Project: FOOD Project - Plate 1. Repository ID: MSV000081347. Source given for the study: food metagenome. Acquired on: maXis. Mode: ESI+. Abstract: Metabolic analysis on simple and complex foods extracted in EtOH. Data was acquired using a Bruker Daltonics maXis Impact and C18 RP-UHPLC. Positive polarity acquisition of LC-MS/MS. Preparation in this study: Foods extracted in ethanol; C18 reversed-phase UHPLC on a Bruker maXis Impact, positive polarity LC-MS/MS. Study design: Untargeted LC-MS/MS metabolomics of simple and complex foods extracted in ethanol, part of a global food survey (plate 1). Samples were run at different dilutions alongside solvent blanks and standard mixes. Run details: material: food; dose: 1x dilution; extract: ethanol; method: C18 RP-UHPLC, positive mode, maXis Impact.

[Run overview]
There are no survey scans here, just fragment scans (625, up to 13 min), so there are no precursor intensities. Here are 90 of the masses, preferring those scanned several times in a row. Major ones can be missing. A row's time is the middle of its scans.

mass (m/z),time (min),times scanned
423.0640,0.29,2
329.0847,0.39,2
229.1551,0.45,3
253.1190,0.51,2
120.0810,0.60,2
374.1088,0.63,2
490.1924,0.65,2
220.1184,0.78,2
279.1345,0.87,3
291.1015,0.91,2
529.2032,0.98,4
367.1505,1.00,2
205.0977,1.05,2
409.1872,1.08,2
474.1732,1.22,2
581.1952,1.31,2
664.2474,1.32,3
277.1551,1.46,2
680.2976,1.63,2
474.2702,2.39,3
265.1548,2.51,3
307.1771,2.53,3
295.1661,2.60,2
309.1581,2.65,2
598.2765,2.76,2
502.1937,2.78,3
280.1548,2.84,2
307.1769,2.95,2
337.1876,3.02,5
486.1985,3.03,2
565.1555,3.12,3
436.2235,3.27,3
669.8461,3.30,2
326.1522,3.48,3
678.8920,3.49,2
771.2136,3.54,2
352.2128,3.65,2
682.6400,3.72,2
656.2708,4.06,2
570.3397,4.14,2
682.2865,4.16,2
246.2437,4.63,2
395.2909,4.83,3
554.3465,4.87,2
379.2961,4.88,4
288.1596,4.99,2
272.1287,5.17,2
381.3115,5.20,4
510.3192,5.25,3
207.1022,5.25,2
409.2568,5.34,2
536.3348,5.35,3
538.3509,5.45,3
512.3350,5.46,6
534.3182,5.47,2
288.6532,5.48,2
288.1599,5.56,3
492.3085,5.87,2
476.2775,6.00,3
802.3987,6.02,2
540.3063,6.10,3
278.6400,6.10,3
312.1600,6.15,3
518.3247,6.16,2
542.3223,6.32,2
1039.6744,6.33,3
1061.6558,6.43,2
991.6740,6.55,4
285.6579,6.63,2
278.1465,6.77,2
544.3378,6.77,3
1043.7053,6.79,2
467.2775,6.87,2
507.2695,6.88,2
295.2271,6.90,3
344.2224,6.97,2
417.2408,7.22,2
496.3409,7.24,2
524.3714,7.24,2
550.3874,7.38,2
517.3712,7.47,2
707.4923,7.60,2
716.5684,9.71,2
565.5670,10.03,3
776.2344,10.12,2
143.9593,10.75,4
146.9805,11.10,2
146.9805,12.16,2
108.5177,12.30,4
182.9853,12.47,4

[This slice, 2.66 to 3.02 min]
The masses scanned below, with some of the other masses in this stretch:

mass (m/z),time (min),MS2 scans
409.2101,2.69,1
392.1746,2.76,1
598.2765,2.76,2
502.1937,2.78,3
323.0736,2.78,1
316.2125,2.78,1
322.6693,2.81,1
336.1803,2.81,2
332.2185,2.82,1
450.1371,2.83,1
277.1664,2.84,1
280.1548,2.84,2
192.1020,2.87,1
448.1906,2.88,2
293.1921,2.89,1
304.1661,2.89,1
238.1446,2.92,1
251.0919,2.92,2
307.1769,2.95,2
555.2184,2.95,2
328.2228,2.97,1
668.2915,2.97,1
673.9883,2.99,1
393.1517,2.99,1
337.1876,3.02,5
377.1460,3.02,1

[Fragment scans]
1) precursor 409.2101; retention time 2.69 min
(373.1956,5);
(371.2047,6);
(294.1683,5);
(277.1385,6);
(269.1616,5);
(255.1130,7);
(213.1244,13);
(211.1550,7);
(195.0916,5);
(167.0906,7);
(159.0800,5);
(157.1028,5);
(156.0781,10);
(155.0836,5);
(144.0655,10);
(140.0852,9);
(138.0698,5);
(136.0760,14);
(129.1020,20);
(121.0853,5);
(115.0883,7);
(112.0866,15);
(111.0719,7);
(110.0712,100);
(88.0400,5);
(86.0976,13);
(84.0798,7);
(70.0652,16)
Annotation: Small ions: 144.0655 C6H10NO3+, 136.0760 C8H10NO+, 112.0866 C5H10N3+, 110.0712 C5H8N3+, 70.0652 C4H8N+. Commonly read as 110.0712 (histidine immonium), 70.0652 (proline immonium), though other structures fit.

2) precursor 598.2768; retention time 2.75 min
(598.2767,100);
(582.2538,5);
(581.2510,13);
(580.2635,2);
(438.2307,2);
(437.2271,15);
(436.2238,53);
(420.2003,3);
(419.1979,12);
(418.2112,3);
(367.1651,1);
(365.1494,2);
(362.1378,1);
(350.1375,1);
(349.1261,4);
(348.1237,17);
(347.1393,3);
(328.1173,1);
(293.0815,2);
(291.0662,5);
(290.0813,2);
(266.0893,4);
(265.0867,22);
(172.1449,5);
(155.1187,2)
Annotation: Likely formula C31H39N3O9 ([M+H]+, ion C31H40N3O9+). Confidence 0.97. Class: Organooxygen compounds.
Peaks: 155.1187: C8H15N2O+ | 172.1449: C8H18N3O+ | 265.0867: C17H13O3+ | 291.0662: C18H11O4+ | 347.1393: C21H19N2O3+ | 348.1237: C21H18NO4+ | 365.1494: C21H21N2O4+ | 419.1979: C25H27N2O4+ | 436.2238: C25H30N3O4+ | 581.2510: C31H37N2O9+ (loss of NH3) | 598.2767: C31H40N3O9+ (precursor)
Structure candidates for C31H39N3O9 [M+H]+, most likely first: O=C1C=Cc2ccc(OC3OC(CO)C(O)C(O)C3O)c(c2)Oc2ccc(cc2)C=CC(=O)NCCCNCCCCN1: 46% | O=C1C=Cc2ccc(cc2)Oc2cc(ccc2OC2OC(CO)C(O)C(O)C2O)C=CC(=O)NCCCNCCCCN1 (in silico): 6% | something else: 48%

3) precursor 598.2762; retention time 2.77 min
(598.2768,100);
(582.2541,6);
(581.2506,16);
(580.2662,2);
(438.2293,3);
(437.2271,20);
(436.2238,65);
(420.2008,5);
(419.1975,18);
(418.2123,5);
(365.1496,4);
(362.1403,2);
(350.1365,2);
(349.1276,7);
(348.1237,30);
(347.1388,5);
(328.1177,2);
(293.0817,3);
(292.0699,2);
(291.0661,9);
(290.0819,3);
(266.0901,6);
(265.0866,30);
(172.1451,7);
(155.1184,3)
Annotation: Likely formula C31H39N3O9 ([M+H]+, ion C31H40N3O9+). Confidence 0.97. Class: Organooxygen compounds.
Peaks: 155.1184: C8H15N2O+ | 172.1451: C8H18N3O+ | 265.0866: C17H13O3+ | 290.0819: C18H12NO3+ | 291.0661: C18H11O4+ | 293.0817: C18H13O4+ | 347.1388: C21H19N2O3+ | 348.1237: C21H18NO4+ | 365.1496: C21H21N2O4+ | 418.2123: C25H28N3O3+ | 419.1975: C25H27N2O4+ | 436.2238: C25H30N3O4+ | 581.2506: C31H37N2O9+ (loss of NH3) | 598.2768: C31H40N3O9+ (precursor)
Structure candidates for C31H39N3O9 [M+H]+, most likely first: O=C1C=Cc2ccc(OC3OC(CO)C(O)C(O)C3O)c(c2)Oc2ccc(cc2)C=CC(=O)NCCCNCCCCN1: 46% | O=C1C=Cc2ccc(cc2)Oc2cc(ccc2OC2OC(CO)C(O)C(O)C2O)C=CC(=O)NCCCNCCCCN1 (in silico): 6% | something else: 48%

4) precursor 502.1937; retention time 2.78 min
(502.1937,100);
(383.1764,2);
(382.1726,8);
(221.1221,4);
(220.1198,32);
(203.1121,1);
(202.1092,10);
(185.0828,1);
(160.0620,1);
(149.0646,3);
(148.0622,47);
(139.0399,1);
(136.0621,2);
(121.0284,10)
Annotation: Best ion formula, uncertain: C23H28N5O8+. Confidence 0.51.
Peaks: 121.0284: C7H5O2+ | 136.0621: C5H6N5+ | 148.0622: C6H6N5+ | 202.1092: C10H12N5+ | 220.1198: C10H14N5O+ | 382.1726: C16H24N5O6+ | 502.1937: C23H28N5O8+ (precursor)

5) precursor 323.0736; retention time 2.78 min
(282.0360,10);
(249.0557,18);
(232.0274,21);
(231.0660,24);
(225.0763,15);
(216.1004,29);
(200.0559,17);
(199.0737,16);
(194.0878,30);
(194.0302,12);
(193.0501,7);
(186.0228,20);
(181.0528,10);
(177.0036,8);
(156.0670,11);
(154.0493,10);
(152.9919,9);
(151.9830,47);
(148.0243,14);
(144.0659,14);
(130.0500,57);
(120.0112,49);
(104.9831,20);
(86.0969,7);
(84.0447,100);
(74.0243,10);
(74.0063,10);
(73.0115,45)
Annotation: Tentatively gamma-glutamyl-S-allylmercaptocysteine, C=CCSSCC(NC(=O)CCC(N)C(=O)O)C(=O)O (C11H18N2O5S2, [M+H]+). Confidence 0.65. Class: Carboxylic acids and derivatives.
Peaks: 73.0115: C3H5S+ | 74.0063: C2H4NS+ | 74.0243: C2H4NO2+ | 84.0447: C4H6NO+ | 86.0969: C5H12N+ | 104.9831: C3H5S2+ | 120.0112: C3H6NO2S+ | 130.0500: C5H8NO3+ | 144.0659: C6H10NO3+ | 151.9830: C3H6NO2S2+ | 154.0493: C7H8NO3+ | 177.0036: C6H9O2S2+ | 181.0528: C6H13O4S+ | 186.0228: C7H8NO3S+ | 193.0501: C10H9O4+ | 194.0302: C6H12NO2S2+ | 194.0878: C10H14N2S+• | 225.0763: C11H13O5+ | 232.0274: C8H10NO5S+ (loss of C3H9NS)
Structure candidates for C11H18N2O5S2 [M+H]+, most likely first: gamma-glutamyl-S-allylmercaptocysteine, C=CCSSCC(NC(=O)CCC(N)C(=O)O)C(=O)O: 65% | something else: 35%

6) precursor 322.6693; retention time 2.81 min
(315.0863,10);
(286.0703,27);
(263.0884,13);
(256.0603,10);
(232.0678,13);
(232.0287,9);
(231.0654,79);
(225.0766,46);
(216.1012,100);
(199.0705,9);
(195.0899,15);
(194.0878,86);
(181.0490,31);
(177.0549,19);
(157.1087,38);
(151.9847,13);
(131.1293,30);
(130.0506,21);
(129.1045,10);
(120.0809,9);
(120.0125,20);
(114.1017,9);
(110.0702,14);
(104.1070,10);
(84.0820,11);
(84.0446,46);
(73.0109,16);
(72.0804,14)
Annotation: Small ions: 120.0809 C8H10N+, 104.1070 C5H14NO+, 84.0446 C4H6NO+, 72.0804 C4H10N+. Commonly read as 84.0446 (glutamate or glutamine fragment), though other structures fit.

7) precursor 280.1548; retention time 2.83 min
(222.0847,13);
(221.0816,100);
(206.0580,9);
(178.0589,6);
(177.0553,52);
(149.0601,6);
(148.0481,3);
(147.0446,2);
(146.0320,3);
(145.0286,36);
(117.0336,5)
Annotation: [M]+ of C15H22NO4, probably Feruloylcholine, COc1cc(C=CC(=O)OCC[N+](C)(C)C)ccc1O. Confidence 0.77. Class: Cinnamic acids and derivatives.
Peaks: 117.0336: C8H5O+ | 145.0286: C9H5O2+ | 149.0601: C9H9O2+ (piece *C=Cc1ccc(O)c(OC)c1) | 177.0553: C10H9O3+ feruloyl acylium | 221.0816: C12H13O4+ (piece *CCOC(=O)C=Cc1ccc(O)c(OC)c1)
Structure candidates for C15H22NO4 [M]+, most likely first: Feruloylcholine, COc1cc(C=CC(=O)OCC[N+](C)(C)C)ccc1O: 77% | COc1ccc(C=CC(=O)OCC[N+](C)(C)C)cc1O: 5% | something else: 18%

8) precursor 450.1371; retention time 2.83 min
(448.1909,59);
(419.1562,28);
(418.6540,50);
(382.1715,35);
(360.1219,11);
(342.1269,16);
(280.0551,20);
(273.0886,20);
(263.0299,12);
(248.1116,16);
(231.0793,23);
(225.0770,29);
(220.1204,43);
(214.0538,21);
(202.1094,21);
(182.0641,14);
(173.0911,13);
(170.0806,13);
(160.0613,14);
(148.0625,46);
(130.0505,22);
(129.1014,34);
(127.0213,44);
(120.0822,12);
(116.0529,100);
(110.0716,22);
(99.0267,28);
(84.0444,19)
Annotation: Likely formula C17H27N3O7S2 ([M+H]+, ion C17H28N3O7S2+). A better scan would help confirm this. Confidence 0.70.
Peaks: 84.0444: C4H6NO+ | 99.0267: C5H7S+ | 110.0716: C5H8N3+ | 116.0529: C5H10NS+ | 127.0213: C6H7OS+ | 130.0505: C5H8NO3+ | 148.0625: C8H8N2O+• | 160.0613: C6H10NO4+ | 170.0806: C8H12NO3+ | 182.0641: C9H12NOS+ | 214.0538: C9H12NO3S+ | 220.1204: C12H16N2O2+• | 248.1116: C14H18NOS+ | 360.1219: C14H22N3O6S+ (loss of C3H6OS)

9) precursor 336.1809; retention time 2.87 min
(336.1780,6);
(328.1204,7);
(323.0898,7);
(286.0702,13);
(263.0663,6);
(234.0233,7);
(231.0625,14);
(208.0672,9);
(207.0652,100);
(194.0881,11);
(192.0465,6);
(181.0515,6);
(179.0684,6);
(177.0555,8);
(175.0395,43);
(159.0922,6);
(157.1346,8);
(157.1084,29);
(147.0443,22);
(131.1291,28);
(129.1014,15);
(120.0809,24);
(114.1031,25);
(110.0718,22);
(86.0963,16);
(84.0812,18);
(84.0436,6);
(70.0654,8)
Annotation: Likely formula C18H25NO5 ([M+H]+, ion C18H26NO5+). Confidence 0.90.
Peaks: 70.0654: C4H8N+ | 84.0436: C4H6NO+ | 84.0812: C5H10N+ | 86.0963: C5H12N+ | 120.0809: C8H10N+ | 147.0443: C9H7O2+ | 175.0395: C10H7O3+ | 177.0555: C10H9O3+ | 207.0652: C11H11O4+ | 336.1780: C18H26NO5+ (precursor)
Structure candidates for C18H25NO5 [M+H]+, most likely first: Senecionine, CC=C1CC(C)C(C)(O)C(=O)OCC2=CCN3CCC(OC1=O)C23: 7% | CCCCN(C)C(=O)C=Cc1cc(OC)c(OC(C)=O)c(OC)c1: 3% | something else: 90%

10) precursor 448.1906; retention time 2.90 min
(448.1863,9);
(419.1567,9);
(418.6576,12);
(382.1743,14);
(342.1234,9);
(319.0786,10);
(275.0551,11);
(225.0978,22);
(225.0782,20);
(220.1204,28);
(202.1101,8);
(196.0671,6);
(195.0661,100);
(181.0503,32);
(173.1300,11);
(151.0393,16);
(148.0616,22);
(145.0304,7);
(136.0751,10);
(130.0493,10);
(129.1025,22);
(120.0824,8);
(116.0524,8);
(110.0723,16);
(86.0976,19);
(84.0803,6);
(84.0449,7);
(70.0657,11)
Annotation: Small ions: 129.1025 C6H13N2O+, 84.0803 C5H10N+, 84.0449 C4H6NO+, 70.0657 C4H8N+.

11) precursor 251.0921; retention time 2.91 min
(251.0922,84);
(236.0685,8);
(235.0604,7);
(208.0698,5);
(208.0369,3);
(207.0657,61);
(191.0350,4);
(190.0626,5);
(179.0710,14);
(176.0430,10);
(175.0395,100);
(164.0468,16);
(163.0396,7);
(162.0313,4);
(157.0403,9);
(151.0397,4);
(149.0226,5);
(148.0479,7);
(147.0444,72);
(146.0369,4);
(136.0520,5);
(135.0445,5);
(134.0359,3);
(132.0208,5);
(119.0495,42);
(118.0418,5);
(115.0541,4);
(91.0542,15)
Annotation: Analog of Sinapic acid (COc1cc(C=CC(=O)O)cc(OC)c1O); mass difference +26.0157, +C2H2. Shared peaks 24, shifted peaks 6. Ion C13H15O5+, neutral C13H14O5. Probably C2H2 more (two carbons and a double bond); the site is not known. The scaffold is a hypothesis.
Peaks: 115.0541: C9H7+ | 119.0495: C8H7O+ | 135.0445: C8H7O2+ | 147.0444: C9H7O2+ | 149.0226: C8H5O3+ | 151.0397: C8H7O3+ | 164.0468: C9H8O3+• | 175.0395: C10H7O3+ (loss of C3H8O2) | 179.0710: C10H11O3+ (loss of C3H4O2) | 207.0657: C11H11O4+ (loss of C2H4O) | 251.0922: C13H15O5+ (precursor)

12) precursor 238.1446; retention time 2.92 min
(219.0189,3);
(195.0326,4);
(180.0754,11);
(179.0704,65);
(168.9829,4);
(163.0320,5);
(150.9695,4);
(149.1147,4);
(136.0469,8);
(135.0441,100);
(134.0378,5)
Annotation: Ranked ion formulas (unconfirmed): C13H20NO3+, score 0.39. Mass differences fit C3H9N to 179.0704.

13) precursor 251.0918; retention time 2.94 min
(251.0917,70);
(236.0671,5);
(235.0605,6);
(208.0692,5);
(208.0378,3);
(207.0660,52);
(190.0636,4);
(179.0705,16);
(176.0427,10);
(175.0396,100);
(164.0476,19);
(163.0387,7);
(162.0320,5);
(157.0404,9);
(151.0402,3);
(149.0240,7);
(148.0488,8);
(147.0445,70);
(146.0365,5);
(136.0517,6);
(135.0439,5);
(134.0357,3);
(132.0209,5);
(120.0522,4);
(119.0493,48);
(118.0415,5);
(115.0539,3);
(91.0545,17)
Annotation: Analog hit: Sinapic acid | COc1cc(C=CC(=O)O)cc(OC)c1O | [M+H]+ | delta +26.0157 | +C2H2. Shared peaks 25, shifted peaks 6. That gives C13H14O5 ([M+H]+). Reads as C2H2 more (two carbons and a double bond). The scaffold is a hypothesis.
Peaks: 115.0539: C9H7+ | 119.0493: C8H7O+ | 135.0439: C8H7O2+ | 147.0445: C9H7O2+ | 149.0240: C8H5O3+ | 151.0402: C8H7O3+ | 164.0476: C9H8O3+• | 175.0396: C10H7O3+ (loss of C3H8O2) | 179.0705: C10H11O3+ (loss of C3H4O2) | 207.0660: C11H11O4+ (loss of C2H4O) | 251.0917: C13H15O5+ (precursor)

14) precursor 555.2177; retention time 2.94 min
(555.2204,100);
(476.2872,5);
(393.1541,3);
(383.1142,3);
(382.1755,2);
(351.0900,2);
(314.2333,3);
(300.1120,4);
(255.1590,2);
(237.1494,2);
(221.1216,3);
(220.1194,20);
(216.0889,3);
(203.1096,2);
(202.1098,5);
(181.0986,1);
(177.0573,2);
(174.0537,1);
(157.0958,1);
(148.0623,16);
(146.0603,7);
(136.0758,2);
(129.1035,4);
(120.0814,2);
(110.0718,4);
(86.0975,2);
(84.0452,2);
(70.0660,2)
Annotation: Small ions: 136.0758 C8H10NO+, 120.0814 C8H10N+, 84.0452 C4H6NO+.

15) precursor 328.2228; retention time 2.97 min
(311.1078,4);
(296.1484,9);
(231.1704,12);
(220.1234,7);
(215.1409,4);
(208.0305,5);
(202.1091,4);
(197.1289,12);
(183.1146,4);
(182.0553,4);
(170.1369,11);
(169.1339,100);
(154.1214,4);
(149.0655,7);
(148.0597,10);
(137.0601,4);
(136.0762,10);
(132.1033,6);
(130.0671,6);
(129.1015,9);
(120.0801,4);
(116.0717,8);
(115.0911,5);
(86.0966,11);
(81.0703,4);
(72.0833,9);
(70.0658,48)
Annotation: Likely formula C16H29N3O4 ([M+H]+, ion C16H30N3O4+). Confidence 0.92.
Peaks: 70.0658: C4H8N+ | 86.0966: C5H12N+ | 116.0717: C5H10NO2+ | 120.0801: C8H10N+ | 129.1015: C6H13N2O+ | 136.0762: C8H10NO+ | 169.1339: C9H17N2O+ | 197.1289: C10H17N2O2+ | 231.1704: C11H23N2O3+ (loss of C5H7NO)

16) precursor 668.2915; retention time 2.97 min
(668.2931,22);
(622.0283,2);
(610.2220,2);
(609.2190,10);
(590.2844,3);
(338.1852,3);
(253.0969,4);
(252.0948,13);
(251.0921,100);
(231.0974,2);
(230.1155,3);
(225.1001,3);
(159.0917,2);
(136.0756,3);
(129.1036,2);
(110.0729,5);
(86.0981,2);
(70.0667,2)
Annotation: Best ion formula, uncertain: C32H46NO14+. Confidence 0.65.
Peaks: 251.0921: C13H15O5+ | 609.2190: C29H37O14+ (loss of C3H9N) | 668.2931: C32H46NO14+ (precursor)
Structure candidates for C32H42O14 [M+NH4]+, most likely first: COc1cc(C=CC(=O)OCCOCCOCCOCCOCCOC(=O)C=Cc2cc(OC)c(O)c(OC)c2)cc(OC)c1O (in silico): 20% | something else: 80%

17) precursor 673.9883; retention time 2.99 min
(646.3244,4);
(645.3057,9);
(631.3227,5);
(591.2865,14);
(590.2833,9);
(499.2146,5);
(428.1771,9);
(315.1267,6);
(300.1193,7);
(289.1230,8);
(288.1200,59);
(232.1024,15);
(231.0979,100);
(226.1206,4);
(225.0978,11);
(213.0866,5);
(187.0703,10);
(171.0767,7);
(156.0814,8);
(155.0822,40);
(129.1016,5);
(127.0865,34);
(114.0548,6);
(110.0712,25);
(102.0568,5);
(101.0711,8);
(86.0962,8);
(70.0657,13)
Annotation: Small ions: 171.0767 C7H11N2O3+, 156.0814 C11H10N+, 155.0822 C7H11N2O2+, 114.0548 C5H8NO2+, 110.0712 C5H8N3+, 101.0711 C4H9N2O+, 86.0962 C5H12N+, 70.0657 C4H8N+. Commonly read as 110.0712 (histidine immonium), though other structures fit.

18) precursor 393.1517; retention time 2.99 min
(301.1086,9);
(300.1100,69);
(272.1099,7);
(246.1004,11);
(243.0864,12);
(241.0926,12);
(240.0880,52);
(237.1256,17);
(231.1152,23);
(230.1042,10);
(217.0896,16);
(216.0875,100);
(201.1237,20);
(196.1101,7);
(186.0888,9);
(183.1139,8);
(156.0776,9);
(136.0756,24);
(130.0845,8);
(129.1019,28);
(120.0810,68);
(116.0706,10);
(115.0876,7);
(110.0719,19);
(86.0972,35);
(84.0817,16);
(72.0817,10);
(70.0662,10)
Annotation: Tentatively COC(=O)NC(C(=O)OC)C(O)Cc1c(C)nc2n(C)c3nc[nH]c3c(=O)n12 (C16H20N6O6, [M+H]+). Confidence 0.51.
Peaks: 70.0662: C4H8N+ | 72.0817: C4H10N+ | 84.0817: C5H10N+ | 86.0972: C5H12N+ | 110.0719: C5H8N3+ | 115.0876: C5H11N2O+ | 116.0706: C5H10NO2+ | 120.0810: C8H10N+ | 129.1019: C6H13N2O+ | 136.0756: C8H10NO+ | 156.0776: C6H10N3O2+ | 183.1139: C9H15N2O2+ | 201.1237: C9H17N2O3+ | 230.1042: C11H12N5O+ | 237.1256: C15H15N3+• | 243.0864: C11H15O6+ | 246.1004: C13H14N2O3+• | 300.1100: C14H14N5O3+ (loss of C2H7NO3)
Structure candidates for C16H20N6O6 [M+H]+, most likely first: COC(=O)NC(C(=O)OC)C(O)Cc1c(C)nc2n(C)c3nc[nH]c3c(=O)n12: 51% | something else: 49%

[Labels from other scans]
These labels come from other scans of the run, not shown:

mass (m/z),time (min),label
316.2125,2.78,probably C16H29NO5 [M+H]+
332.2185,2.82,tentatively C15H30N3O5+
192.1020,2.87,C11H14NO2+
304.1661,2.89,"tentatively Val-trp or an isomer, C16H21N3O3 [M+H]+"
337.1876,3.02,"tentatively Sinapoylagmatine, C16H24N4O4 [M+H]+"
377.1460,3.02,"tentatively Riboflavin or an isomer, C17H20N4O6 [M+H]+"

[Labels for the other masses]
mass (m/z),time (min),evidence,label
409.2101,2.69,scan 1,unknown
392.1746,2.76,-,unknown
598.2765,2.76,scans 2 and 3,probably C31H39N3O9 [M+H]+
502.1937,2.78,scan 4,tentatively C23H28N5O8+
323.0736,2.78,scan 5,"tentatively gamma-glutamyl-S-allylmercaptocysteine, C11H18N2O5S2 [M+H]+"
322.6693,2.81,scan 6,unknown
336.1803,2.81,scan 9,probably C18H25NO5 [M+H]+
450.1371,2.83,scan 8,probably C17H27N3O7S2 [M+H]+
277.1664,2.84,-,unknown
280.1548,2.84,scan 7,"likely Feruloylcholine, C15H22NO4 [M]+"
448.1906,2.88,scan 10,unknown
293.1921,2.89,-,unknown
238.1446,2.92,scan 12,unknown
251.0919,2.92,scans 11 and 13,probably C13H14O5 [M+H]+
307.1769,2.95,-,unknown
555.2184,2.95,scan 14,unknown
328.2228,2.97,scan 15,probably C16H29N3O4 [M+H]+
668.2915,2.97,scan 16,tentatively C32H46NO14+
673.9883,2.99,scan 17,unknown
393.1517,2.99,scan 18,"tentatively COC(=O)NC(C(=O)OC)C(O)Cc1c(C)nc2n(C)c3nc[nH]c3c(=O)n12, C16H20N6O6 [M+H]+"